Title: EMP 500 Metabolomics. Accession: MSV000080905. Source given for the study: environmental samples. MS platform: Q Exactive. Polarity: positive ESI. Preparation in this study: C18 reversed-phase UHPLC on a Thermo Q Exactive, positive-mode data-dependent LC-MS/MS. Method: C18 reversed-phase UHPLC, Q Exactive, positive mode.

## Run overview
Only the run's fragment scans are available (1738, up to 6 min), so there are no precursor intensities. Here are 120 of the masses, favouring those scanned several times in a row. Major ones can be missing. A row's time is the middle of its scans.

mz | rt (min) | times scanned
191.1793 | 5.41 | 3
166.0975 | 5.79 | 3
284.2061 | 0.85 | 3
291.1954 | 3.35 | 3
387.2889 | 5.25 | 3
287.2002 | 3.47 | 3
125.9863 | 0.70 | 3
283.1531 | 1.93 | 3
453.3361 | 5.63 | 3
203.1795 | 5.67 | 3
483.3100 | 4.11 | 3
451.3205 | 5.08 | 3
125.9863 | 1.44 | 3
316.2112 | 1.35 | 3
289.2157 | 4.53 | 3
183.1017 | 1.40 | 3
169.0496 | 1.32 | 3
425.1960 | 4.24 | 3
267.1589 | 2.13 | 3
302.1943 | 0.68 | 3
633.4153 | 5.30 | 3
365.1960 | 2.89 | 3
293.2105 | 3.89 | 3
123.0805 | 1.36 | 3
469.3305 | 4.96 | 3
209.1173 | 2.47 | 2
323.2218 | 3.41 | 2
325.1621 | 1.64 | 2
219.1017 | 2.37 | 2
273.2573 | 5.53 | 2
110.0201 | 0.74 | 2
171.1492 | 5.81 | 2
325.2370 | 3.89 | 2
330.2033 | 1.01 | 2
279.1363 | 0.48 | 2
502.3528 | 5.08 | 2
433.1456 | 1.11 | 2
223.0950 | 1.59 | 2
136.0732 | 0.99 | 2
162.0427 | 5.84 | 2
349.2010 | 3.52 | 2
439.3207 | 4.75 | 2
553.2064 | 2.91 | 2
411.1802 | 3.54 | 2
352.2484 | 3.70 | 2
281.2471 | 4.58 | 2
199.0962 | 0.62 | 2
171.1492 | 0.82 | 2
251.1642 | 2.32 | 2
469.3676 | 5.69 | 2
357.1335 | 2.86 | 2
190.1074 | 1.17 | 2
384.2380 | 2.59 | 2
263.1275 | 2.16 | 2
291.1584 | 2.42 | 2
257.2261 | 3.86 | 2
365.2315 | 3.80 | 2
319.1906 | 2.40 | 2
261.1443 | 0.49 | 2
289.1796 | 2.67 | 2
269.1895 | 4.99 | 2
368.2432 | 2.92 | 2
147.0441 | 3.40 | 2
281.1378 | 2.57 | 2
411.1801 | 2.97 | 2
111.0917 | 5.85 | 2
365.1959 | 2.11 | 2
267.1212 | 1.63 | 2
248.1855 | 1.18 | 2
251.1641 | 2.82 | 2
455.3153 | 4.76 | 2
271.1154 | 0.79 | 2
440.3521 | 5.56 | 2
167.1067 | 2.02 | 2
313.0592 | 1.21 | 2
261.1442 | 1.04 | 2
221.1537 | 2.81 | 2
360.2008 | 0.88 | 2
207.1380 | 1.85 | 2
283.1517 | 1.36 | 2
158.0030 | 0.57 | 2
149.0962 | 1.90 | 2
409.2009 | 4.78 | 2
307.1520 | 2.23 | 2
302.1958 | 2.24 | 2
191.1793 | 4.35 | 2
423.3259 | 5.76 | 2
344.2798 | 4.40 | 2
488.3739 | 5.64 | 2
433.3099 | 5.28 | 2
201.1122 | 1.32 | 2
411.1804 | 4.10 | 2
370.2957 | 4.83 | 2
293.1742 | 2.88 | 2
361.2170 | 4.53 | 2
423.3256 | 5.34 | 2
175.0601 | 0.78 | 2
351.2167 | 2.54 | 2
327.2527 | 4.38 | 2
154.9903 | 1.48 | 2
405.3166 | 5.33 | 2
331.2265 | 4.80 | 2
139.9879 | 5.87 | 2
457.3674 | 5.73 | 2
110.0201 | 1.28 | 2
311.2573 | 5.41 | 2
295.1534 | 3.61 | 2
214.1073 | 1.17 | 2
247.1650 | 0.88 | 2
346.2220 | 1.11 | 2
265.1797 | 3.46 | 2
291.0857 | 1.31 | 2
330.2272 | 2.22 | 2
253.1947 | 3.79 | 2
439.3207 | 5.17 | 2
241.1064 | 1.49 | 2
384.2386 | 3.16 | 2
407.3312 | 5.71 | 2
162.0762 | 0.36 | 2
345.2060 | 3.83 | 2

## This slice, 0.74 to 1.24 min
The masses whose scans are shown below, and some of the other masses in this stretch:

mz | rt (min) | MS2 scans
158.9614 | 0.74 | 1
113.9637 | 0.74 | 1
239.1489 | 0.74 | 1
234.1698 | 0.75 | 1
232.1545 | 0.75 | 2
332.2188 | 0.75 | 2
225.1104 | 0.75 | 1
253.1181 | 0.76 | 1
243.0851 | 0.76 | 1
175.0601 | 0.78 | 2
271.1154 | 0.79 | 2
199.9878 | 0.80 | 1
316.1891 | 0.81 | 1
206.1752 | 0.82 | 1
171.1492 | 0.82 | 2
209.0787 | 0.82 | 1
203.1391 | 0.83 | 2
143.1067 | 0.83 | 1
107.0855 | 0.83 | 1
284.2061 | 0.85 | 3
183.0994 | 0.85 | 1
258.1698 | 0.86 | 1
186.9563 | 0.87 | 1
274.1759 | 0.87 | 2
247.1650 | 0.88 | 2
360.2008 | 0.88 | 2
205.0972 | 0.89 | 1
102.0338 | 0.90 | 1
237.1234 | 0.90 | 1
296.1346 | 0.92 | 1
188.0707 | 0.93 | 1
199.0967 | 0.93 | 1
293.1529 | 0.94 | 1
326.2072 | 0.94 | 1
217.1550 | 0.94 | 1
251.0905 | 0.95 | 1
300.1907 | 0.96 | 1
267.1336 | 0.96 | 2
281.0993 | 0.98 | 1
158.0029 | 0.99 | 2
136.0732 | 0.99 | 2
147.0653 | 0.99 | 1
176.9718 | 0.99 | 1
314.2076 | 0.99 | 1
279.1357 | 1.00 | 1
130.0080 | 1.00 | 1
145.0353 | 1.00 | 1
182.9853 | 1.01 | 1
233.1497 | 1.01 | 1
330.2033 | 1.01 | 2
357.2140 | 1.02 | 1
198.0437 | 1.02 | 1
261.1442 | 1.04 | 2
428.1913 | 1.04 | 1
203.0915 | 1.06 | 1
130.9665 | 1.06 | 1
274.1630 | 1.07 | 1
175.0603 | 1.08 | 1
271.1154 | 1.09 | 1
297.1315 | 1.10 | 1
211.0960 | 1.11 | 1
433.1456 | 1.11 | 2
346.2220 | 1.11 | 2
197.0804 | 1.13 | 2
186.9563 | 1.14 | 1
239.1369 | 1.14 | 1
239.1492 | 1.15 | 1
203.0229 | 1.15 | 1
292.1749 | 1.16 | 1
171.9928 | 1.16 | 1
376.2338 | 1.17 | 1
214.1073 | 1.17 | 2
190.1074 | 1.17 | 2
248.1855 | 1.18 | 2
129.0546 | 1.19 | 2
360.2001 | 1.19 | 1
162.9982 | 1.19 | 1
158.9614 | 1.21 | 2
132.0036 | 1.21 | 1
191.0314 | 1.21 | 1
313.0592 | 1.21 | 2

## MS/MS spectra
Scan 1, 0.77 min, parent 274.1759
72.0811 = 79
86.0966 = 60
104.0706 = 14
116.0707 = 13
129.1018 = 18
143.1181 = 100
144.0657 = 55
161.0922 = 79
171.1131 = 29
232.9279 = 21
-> C12H24N3O4+; most likely C12H23N3O4 as [M+H]+. No structure assigned. (p = 0.95).
Peak formulas, by exact mass: m/z 72.0811 C4H10N+ | m/z 86.0966 C5H12N+ | m/z 104.0706 C4H10NO2+ | m/z 116.0707 C5H10NO2+ | m/z 129.1018 C6H13N2O+ | m/z 143.1181 C7H15N2O+ | m/z 144.0657 C6H10NO3+ | m/z 161.0922 C6H13N2O3+ | m/z 171.1131 C8H15N2O2+

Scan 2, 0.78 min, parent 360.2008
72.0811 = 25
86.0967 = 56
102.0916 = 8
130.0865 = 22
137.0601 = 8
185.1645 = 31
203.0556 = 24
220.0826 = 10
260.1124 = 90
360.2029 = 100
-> Best ion formula, uncertain: C17H30NO7+. This scan alone may not settle the call. (p = 0.75).
Peak formulas, by exact mass: m/z 72.0811 C4H10N+ | m/z 86.0967 C5H12N+ | m/z 102.0916 C5H12NO+ | m/z 130.0865 C6H12NO2+ | m/z 137.0601 C8H9O2+ | m/z 203.0556 C8H11O6+ | m/z 220.0826 C8H14NO6+ | m/z 260.1124 C11H18NO6+ | m/z 360.2029 precursor

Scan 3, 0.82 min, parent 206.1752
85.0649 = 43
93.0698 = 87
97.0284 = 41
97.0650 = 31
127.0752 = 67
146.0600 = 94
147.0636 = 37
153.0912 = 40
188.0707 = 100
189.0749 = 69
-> Best ion formula, uncertain: C10H24NO3+. Some main peaks are unassigned, so the spectrum may be mixed.

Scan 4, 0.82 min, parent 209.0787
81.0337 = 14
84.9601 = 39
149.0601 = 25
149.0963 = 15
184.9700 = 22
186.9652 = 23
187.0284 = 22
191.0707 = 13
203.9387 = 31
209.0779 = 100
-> Best ion formula, uncertain: C9H14NaO4+. This ion alone may not settle the call.

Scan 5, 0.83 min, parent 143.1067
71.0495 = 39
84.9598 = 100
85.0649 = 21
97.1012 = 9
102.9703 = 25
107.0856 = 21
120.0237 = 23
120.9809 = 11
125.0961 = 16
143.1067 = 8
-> The ion is C8H15O2+. Some main peaks are unassigned, so the spectrum may be mixed.

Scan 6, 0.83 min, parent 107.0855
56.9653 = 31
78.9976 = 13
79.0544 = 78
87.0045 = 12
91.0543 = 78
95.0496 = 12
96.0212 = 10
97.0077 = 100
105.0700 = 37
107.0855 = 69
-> The ion is C8H11+.

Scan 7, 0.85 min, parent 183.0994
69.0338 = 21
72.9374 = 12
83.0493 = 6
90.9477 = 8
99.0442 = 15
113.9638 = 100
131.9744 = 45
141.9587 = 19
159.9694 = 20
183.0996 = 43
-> Best ion formula, uncertain: C6H11N6O+. The call may need more than this one scan. Some main peaks are unassigned, so the spectrum may be mixed.

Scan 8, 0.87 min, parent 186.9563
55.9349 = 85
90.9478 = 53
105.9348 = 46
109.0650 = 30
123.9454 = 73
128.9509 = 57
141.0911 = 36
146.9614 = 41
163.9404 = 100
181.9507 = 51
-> Likely inorganic or metal-containing ion. (p = 0.80)

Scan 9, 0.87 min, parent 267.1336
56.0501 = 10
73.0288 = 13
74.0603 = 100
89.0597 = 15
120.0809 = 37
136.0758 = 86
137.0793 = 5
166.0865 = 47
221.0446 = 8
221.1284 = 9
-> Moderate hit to H-Thr-Phe-OH, CC(O)C(N)C(=O)NC(Cc1ccccc1)C(=O)O; C13H18N2O4 as [M+H]+. The formula is firmer than the structure. Class: Organic acids and derivatives > Carboxylic acids and derivatives.
Peak formulas, by exact mass: m/z 56.0501 C3H6N+ | m/z 73.0288 C3H5O2+ | m/z 74.0603 C3H8NO+ | m/z 89.0597 C4H9O2+ | m/z 120.0809 C8H10N+ | m/z 136.0758 C8H10NO+ | m/z 166.0865 C9H12NO2+ | m/z 221.1284 C12H17N2O2+ (CH2O2 lost)

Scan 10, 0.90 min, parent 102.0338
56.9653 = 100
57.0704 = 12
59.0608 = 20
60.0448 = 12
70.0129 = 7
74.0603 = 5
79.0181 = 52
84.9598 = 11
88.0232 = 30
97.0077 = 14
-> Formula: undetermined. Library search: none.

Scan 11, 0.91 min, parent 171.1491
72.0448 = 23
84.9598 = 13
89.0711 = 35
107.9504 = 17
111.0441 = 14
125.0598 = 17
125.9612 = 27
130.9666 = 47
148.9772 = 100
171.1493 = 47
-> Best ion formula, uncertain: C9H19N2O+. Some main peaks are unassigned, so the spectrum may be mixed.

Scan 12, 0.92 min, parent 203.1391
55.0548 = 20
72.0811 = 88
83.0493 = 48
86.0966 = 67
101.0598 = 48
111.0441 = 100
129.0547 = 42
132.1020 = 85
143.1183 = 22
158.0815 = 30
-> C9H19N2O3+; most likely C9H18N2O3 as [M+H]+. No structure assigned. (p = 0.82). Class: Carboxylic acids and derivatives.
Peak formulas, by exact mass: m/z 55.0548 C4H7+ | m/z 72.0811 C4H10N+ | m/z 83.0493 C5H7O+ | m/z 86.0966 C5H12N+ | m/z 101.0598 C5H9O2+ | m/z 111.0441 C6H7O2+ | m/z 129.0547 C6H9O3+ (C3H10N2 lost) | m/z 132.1020 C6H14NO2+ (C3H5NO lost) | m/z 143.1183 C7H15N2O+ (C2H4O2 lost) | m/z 158.0815 C7H12NO3+ (C2H7N lost)

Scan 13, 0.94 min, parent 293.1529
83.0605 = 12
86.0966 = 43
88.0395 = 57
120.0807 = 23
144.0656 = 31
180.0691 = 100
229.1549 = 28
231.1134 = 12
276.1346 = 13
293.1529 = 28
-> C12H25N2O4S+; most likely C12H24N2O4S as [M+H]+. No structure assigned. (p = 0.89). Class: Carboxylic acids and derivatives.
Peak formulas, by exact mass: m/z 83.0605 C4H7N2+ | m/z 86.0966 C5H12N+ | m/z 88.0395 C3H6NO2+ | m/z 120.0807 C8H10N+ | m/z 144.0656 C6H10NO3+ | m/z 180.0691 C6H14NO3S+ | m/z 229.1549 C11H21N2O3+ (CH4OS lost) | m/z 293.1529 precursor

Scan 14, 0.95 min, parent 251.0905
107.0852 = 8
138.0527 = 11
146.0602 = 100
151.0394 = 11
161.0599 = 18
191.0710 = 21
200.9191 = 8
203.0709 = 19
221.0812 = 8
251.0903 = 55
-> Fragments with one fitting formula: 107.0852 C8H11+. Formula: undetermined. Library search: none.

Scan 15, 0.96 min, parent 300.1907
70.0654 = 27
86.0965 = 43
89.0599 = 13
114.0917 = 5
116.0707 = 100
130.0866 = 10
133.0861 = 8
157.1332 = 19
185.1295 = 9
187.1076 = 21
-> Tentatively Leu-Ala-Pro, CC(C)CC(N)C(=O)NC(C)C(=O)N1CCCC1C(=O)O or a related isomer (C14H25N3O4, [M+H]+). (p = 0.51).
Possible structures for C14H25N3O4 [M+H]+ (probability): Leu-Ala-Pro, CC(C)CC(N)C(=O)NC(C)C(=O)N1CCCC1C(=O)O, p=8% | Ile-Ala-Pro, CCC(C)C(N)C(=O)NC(C)C(=O)N1CCCC1C(=O)O, p=5% | not listed, p=87%
Peak formulas, by exact mass: m/z 70.0654 C4H8N+ | m/z 86.0965 C5H12N+ | m/z 114.0917 C6H12NO+ | m/z 116.0707 C5H10NO2+ | m/z 130.0866 C6H12NO2+ | m/z 157.1332 C8H17N2O+ | m/z 185.1295 C9H17N2O2+ | m/z 187.1076 C8H15N2O3+

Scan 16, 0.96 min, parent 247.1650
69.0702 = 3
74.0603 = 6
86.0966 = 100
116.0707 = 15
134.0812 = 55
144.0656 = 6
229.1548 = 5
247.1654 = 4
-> C11H23N2O4+; most likely C11H22N2O4 as [M+H]+. No structure assigned. (p = 1.00). Class: Carboxylic acids and derivatives.
Possible structures for C11H22N2O4 [M+H]+ (probability): CCC(C)C(N)C(=O)NC(C(=O)OC)C(C)O (in silico), p=10% | not listed, p=90%
Peak formulas, by exact mass: m/z 74.0603 C3H8NO+ | m/z 86.0966 C5H12N+ | m/z 116.0707 C5H10NO2+ | m/z 134.0812 C5H12NO3+ | m/z 144.0656 C6H10NO3+ | m/z 229.1548 C11H21N2O3+ (H2O lost) | m/z 247.1654 precursor

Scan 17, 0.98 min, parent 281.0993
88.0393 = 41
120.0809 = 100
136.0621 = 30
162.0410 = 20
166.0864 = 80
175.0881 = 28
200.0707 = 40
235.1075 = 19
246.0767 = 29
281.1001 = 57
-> Fragments with one fitting formula: 120.0809 C8H10N+, 88.0393 C3H6NO2+. Formula: undetermined. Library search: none.

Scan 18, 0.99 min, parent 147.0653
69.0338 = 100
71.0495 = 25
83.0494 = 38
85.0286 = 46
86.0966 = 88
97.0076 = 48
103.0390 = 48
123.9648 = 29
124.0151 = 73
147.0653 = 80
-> Neutral losses: CH2O2 + H2O to 83.0494. Fragments with one fitting formula: 103.0390 C4H7O3+, 85.0286 C4H5O2+, 83.0494 C5H7O+, 71.0495 C4H7O+, 69.0338 C4H5O+. Formula: undetermined. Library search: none.

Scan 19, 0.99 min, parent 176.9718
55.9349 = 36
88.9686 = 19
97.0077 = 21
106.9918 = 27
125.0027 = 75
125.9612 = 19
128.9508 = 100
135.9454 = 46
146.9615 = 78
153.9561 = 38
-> Likely inorganic or metal-containing ion. (p = 0.80)

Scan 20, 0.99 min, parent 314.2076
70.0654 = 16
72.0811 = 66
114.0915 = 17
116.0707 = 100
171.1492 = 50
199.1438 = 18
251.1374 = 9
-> Tentatively Val-Val-Pro, CC(C)C(N)C(=O)NC(C(=O)N1CCCC1C(=O)O)C(C)C or a related isomer (C15H27N3O4, [M+H]+). (p = 0.60).
Peak formulas, by exact mass: m/z 70.0654 C4H8N+ | m/z 72.0811 C4H10N+ | m/z 114.0915 C6H12NO+ | m/z 116.0707 C5H10NO2+ | m/z 171.1492 C9H19N2O+ | m/z 199.1438 C10H19N2O2+

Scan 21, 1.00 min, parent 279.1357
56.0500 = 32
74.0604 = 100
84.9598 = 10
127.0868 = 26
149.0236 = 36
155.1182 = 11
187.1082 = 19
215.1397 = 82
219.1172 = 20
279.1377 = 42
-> Formula candidates: C11H23N2O4S+ 0.66. Top candidate: [M+H]+ of C11H22N2O4S. Assuming C11H23N2O4S+: assigned product ions: 219.1172 C9H19N2O2S+, 215.1397 C10H19N2O3+, 187.1082 C8H15N2O3+, 155.1182 C8H15N2O+, 149.0236 C8H5O3+, 127.0868 C6H11N2O+, 74.0604 C3H8NO+, 56.0500 C3H6N+. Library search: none.

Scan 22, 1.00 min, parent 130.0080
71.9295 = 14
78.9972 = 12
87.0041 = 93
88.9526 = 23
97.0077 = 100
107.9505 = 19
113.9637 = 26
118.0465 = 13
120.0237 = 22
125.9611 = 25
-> Formula: undetermined. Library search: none.

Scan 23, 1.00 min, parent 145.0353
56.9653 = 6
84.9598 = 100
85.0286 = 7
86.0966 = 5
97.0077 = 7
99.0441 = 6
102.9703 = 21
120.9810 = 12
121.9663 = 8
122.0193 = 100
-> Fragments with one fitting formula: 99.0441 C5H7O2+, 85.0286 C4H5O2+. Formula: undetermined. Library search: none.

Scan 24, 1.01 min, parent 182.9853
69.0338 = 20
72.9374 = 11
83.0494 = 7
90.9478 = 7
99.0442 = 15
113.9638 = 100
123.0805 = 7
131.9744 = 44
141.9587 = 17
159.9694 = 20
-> Likely inorganic or metal-containing ion. This scan alone may not settle the call. (p = 0.78)

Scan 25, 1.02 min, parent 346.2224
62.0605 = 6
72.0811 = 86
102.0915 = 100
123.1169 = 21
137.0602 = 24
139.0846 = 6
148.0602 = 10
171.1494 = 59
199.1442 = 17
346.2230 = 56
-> C17H32NO6+; most likely C17H31NO6 as [M+H]+. No structure assigned. This scan alone may not settle the call. (p = 0.90).
Possible structures for C17H31NO6 [M+H]+ (probability): CC1(C)CC(OC(=O)CCC(=O)OCCO)CC(C)(C)N1CCO (in silico), p=13% | CC1(C)CC(OCCOC(=O)CCC(=O)O)CC(C)(C)N1CCO (in silico), p=4% | not listed, p=83%
Peak formulas, by exact mass: m/z 62.0605 C2H8NO+ | m/z 72.0811 C4H10N+ | m/z 102.0915 C5H12NO+ | m/z 137.0602 C8H9O2+ | m/z 148.0602 C5H10NO4+ | m/z 346.2230 precursor

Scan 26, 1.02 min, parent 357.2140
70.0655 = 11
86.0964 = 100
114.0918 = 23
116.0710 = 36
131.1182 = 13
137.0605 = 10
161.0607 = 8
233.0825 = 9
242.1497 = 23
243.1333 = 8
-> Best ion formula, uncertain: C16H29N4O5+. (p = 0.51).
Peak formulas, by exact mass: m/z 70.0655 C4H8N+ | m/z 86.0964 C5H12N+ | m/z 114.0918 C6H12NO+ | m/z 116.0710 C5H10NO2+ | m/z 131.1182 C6H15N2O+ | m/z 137.0605 C8H9O2+ | m/z 161.0607 C10H9O2+ | m/z 242.1497 C11H20N3O3+ | m/z 243.1333 C11H19N2O4+

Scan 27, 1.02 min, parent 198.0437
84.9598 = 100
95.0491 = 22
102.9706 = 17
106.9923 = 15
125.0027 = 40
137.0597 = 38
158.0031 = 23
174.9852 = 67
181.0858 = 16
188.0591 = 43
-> Formula: undetermined. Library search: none.

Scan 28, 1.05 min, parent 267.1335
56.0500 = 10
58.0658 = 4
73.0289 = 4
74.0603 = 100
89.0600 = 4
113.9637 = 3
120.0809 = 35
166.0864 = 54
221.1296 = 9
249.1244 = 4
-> Level 2: H-Thr-Phe-OH | C13H18N2O4 | [M+H]+ | CC(O)C(N)C(=O)NC(Cc1ccccc1)C(=O)O. Belongs to Organic acids and derivatives / Carboxylic acids and derivatives.
Peak formulas, by exact mass: m/z 56.0500 C3H6N+ | m/z 58.0658 C3H8N+ | m/z 73.0289 C3H5O2+ | m/z 74.0603 C3H8NO+ | m/z 120.0809 C8H10N+ phenylalanine immonium | m/z 166.0864 C9H12NO2+ (piece *NC(Cc1ccccc1)C(=O)O) | m/z 221.1296 C12H17N2O2+ (CH2O2 lost) | m/z 249.1244 C13H17N2O3+ (H2O lost)

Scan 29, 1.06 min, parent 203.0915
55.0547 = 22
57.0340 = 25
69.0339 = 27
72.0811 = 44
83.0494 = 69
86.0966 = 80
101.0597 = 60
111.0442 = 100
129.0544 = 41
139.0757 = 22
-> Neutral losses: CH2O2 + H2O to 139.0757, C6H10O4 to 57.0340. Fragments with one fitting formula: 111.0442 C6H7O2+, 101.0597 C5H9O2+, 83.0494 C5H7O+, 72.0811 C4H10N+, 69.0339 C4H5O+, 57.0340 C3H5O+, 55.0547 C4H7+. Formula: undetermined. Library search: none.

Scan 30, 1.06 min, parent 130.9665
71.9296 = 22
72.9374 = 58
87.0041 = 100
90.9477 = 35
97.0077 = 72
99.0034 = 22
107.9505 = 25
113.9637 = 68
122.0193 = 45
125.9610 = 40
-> Likely iron adduct ion: FeC2H5NO2+. (p = 0.97)

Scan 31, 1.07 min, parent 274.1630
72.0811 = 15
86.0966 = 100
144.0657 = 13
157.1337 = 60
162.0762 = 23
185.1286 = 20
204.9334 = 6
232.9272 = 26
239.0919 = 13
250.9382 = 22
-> Fragments with one fitting formula: 157.1337 C8H17N2O+, 86.0966 C5H12N+, 72.0811 C4H10N+. Formula: undetermined. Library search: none.

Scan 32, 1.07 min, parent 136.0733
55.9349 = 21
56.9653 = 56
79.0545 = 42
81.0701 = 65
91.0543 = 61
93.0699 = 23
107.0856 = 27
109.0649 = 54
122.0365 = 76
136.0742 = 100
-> The ion is C6H11NNaO+. This ion alone may not settle the call.

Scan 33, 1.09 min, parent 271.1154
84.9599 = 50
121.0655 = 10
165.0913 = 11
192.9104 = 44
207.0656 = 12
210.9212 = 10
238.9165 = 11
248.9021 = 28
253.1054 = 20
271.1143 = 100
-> Neutral losses: H2O to 253.1054. Fragments with one fitting formula: 121.0655 C8H9O+. Formula: undetermined. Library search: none.

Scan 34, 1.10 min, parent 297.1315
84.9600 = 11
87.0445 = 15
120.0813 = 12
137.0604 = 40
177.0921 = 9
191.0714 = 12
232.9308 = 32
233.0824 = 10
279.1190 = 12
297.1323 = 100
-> Fragments with one fitting formula: 120.0813 C8H10N+, 87.0445 C4H7O2+. Formula: undetermined. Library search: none.

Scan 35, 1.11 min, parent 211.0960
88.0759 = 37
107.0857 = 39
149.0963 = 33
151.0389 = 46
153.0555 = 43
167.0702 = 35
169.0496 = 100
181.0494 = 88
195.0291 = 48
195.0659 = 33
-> C11H15O4+; most likely C11H14O4 as [M+H]+. No structure assigned. (p = 0.84).
Peak formulas, by exact mass: m/z 107.0857 C8H11+ | m/z 149.0963 C10H13O+ (CH2O3 lost) | m/z 151.0389 C8H7O3+ (C3H8O lost) | m/z 153.0555 C8H9O3+ (C3H6O lost) | m/z 167.0702 C9H11O3+ (C2H4O lost) | m/z 169.0496 C8H9O4+ (C3H6 lost) | m/z 181.0494 C9H9O4+ (C2H6 lost) | m/z 195.0659 C10H11O4+ (CH4 lost)

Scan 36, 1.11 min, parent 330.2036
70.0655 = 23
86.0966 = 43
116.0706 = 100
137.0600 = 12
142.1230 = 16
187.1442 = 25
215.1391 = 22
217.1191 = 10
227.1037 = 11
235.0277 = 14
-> Tentatively Ile-Thr-Pro, CCC(C)C(N)C(=O)NC(C(=O)N1CCCC1C(=O)O)C(C)O or a related isomer (C15H27N3O5, [M+H]+). (p = 0.52). Class: Carboxylic acids and derivatives.
Possible structures for C15H27N3O5 [M+H]+ (probability): Ile-Thr-Pro, CCC(C)C(N)C(=O)NC(C(=O)N1CCCC1C(=O)O)C(C)O, p=25% | Leu-Thr-Pro, CC(C)CC(N)C(=O)NC(C(=O)N1CCCC1C(=O)O)C(C)O, p=13% | not listed, p=62%
Peak formulas, by exact mass: m/z 70.0655 C4H8N+ | m/z 86.0966 C5H12N+ | m/z 116.0706 C5H10NO2+ | m/z 137.0600 C8H9O2+ | m/z 142.1230 C8H16NO+ | m/z 187.1442 C9H19N2O2+ | m/z 215.1391 C10H19N2O3+ | m/z 217.1191 C9H17N2O4+ | m/z 227.1037 C10H15N2O4+

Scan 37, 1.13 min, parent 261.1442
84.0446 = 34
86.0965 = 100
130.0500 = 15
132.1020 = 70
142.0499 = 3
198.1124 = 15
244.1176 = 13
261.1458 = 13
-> Putatively gamma-Glutamylleucine (C11H20N2O5, [M+H]+): CC(C)CC(NC(=O)CCC(N)C(=O)O)C(=O)O Stereochemistry is not determined.
Peak formulas, by exact mass: m/z 84.0446 C4H6NO+ | m/z 86.0965 C5H12N+ | m/z 130.0500 C5H8NO3+ | m/z 132.1020 C6H14NO2+ | m/z 142.0499 C6H8NO3+ | m/z 198.1124 C10H16NO3+ (CH5NO2 lost) | m/z 244.1176 C11H18NO5+ (NH3 lost) | m/z 261.1458 precursor

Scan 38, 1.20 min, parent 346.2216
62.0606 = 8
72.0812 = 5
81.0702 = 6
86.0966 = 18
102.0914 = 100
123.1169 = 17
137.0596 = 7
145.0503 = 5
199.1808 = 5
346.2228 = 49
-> C17H32NO6+; most likely C17H31NO6 as [M+H]+. No structure assigned. (p = 0.96).
Possible structures for C17H31NO6 [M+H]+ (probability): CC1(C)CC(OC(=O)CCC(=O)OCCO)CC(C)(C)N1CCO (in silico), p=16% | CC1(C)CC(OCCOC(=O)CCC(=O)O)CC(C)(C)N1CCO (in silico), p=5% | not listed, p=79%
Peak formulas, by exact mass: m/z 62.0606 C2H8NO+ | m/z 72.0812 C4H10N+ | m/z 81.0702 C6H9+ | m/z 86.0966 C5H12N+ | m/z 102.0914 C5H12NO+ | m/z 137.0596 C8H9O2+ | m/z 145.0503 C6H9O4+ | m/z 346.2228 precursor

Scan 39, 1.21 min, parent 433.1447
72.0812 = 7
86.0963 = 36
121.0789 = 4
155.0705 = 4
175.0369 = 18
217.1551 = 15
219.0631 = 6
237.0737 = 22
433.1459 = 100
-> Fragments with one fitting formula: 155.0705 C8H11O3+, 86.0963 C5H12N+, 72.0812 C4H10N+. Formula candidates: C18H29N2O6S2+ 0.11. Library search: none.

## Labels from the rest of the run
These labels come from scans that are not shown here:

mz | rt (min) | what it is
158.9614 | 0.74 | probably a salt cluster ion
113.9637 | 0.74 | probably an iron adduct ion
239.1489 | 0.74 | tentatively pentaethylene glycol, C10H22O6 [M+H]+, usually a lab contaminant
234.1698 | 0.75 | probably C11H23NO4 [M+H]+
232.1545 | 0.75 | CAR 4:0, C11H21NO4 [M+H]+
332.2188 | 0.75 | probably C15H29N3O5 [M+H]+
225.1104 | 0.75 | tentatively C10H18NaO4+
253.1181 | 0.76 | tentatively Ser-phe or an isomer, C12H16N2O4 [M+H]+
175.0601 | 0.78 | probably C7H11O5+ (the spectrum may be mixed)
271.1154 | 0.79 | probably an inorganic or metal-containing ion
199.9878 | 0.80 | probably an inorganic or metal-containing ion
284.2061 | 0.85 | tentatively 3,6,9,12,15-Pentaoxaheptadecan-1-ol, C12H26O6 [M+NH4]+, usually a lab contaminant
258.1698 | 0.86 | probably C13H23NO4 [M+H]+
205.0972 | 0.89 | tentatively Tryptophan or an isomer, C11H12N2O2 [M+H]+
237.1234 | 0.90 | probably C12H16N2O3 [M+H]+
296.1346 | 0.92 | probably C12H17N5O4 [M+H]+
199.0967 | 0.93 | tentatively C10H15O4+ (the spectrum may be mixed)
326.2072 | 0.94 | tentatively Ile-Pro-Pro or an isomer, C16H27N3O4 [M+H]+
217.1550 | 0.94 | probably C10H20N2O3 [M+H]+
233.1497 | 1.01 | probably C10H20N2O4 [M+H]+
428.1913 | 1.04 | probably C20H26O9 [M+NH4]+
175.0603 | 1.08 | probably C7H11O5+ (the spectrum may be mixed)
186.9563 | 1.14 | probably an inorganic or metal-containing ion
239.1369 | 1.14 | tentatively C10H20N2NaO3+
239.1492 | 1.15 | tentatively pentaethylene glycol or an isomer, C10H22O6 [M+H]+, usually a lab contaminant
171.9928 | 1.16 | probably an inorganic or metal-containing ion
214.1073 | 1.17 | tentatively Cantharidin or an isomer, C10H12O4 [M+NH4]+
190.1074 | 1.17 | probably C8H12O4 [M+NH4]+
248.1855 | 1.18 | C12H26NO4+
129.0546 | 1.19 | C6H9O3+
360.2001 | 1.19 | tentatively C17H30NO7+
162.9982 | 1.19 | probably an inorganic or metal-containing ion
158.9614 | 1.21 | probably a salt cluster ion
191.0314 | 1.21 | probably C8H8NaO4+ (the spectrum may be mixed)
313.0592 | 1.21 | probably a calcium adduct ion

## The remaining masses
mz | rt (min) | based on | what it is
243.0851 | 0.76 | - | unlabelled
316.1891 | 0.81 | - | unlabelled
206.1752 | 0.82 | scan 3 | tentatively C10H24NO3+ (the spectrum may be mixed)
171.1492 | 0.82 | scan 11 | tentatively C9H19N2O+ (the spectrum may be mixed)
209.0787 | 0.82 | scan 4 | tentatively C9H14NaO4+
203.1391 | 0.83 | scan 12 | probably C9H18N2O3 [M+H]+
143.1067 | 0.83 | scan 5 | probably C8H15O2+ (the spectrum may be mixed)
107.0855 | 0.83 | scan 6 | probably C8H11+
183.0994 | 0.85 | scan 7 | tentatively C6H11N6O+ (the spectrum may be mixed)
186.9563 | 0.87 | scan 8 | probably an inorganic or metal-containing ion
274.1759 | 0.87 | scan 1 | probably C12H23N3O4 [M+H]+
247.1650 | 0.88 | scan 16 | probably C11H22N2O4 [M+H]+
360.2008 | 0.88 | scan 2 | tentatively C17H30NO7+
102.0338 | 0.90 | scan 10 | unlabelled
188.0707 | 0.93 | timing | probably [M+H-NH3]+ of the molecule that gives 205.0972 (tentatively Tryptophan or an isomer)
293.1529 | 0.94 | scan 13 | probably C12H24N2O4S [M+H]+
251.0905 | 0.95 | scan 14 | unlabelled
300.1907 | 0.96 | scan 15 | tentatively Leu-Ala-Pro or an isomer, C14H25N3O4 [M+H]+
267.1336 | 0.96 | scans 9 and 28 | putatively H-Thr-Phe-OH, C13H18N2O4 [M+H]+
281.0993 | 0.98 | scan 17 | unlabelled
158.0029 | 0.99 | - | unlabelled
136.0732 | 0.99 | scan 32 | probably C6H11NNaO+
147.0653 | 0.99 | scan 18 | unlabelled
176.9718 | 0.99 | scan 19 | probably an inorganic or metal-containing ion
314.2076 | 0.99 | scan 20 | tentatively Val-Val-Pro or an isomer, C15H27N3O4 [M+H]+
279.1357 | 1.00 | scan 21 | unlabelled
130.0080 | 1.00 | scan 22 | unlabelled
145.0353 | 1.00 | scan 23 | unlabelled
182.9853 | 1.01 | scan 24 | probably an inorganic or metal-containing ion
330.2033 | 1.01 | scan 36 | tentatively Ile-Thr-Pro or an isomer, C15H27N3O5 [M+H]+
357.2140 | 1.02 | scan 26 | tentatively C16H29N4O5+
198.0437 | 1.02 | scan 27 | unlabelled
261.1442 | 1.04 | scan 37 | putatively gamma-Glutamylleucine or an isomer, C11H20N2O5 [M+H]+
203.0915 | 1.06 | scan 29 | unlabelled
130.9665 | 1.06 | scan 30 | probably an iron adduct ion
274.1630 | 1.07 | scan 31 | unlabelled
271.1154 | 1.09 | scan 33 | unlabelled
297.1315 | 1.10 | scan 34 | unlabelled
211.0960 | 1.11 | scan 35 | probably C11H14O4 [M+H]+
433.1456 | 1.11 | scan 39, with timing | probably [M+Na]+ of the molecule that gives 428.1913 (C20H26O9)
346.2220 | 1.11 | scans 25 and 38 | probably C17H31NO6 [M+H]+
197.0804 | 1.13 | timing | probably [M+H]+ of the molecule that gives 214.1073 (tentatively Cantharidin or an isomer)
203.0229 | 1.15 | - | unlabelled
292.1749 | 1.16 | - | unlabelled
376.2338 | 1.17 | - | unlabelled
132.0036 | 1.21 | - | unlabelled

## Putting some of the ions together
- At 0.89 min, 2 masses probably come from one molecule, tentatively Tryptophan or an isomer (C11H12N2O2): 205.0972 [M+H]+ and 188.0707 [M+H-NH3]+.
- At 1.04 min, 2 masses probably come from one molecule, C20H26O9: 428.1913 [M+NH4]+ and 433.1456 [M+Na]+.
- At 1.17 min, 2 masses probably come from one molecule, tentatively Cantharidin or an isomer (C10H12O4): 214.1073 [M+NH4]+ and 197.0804 [M+H]+.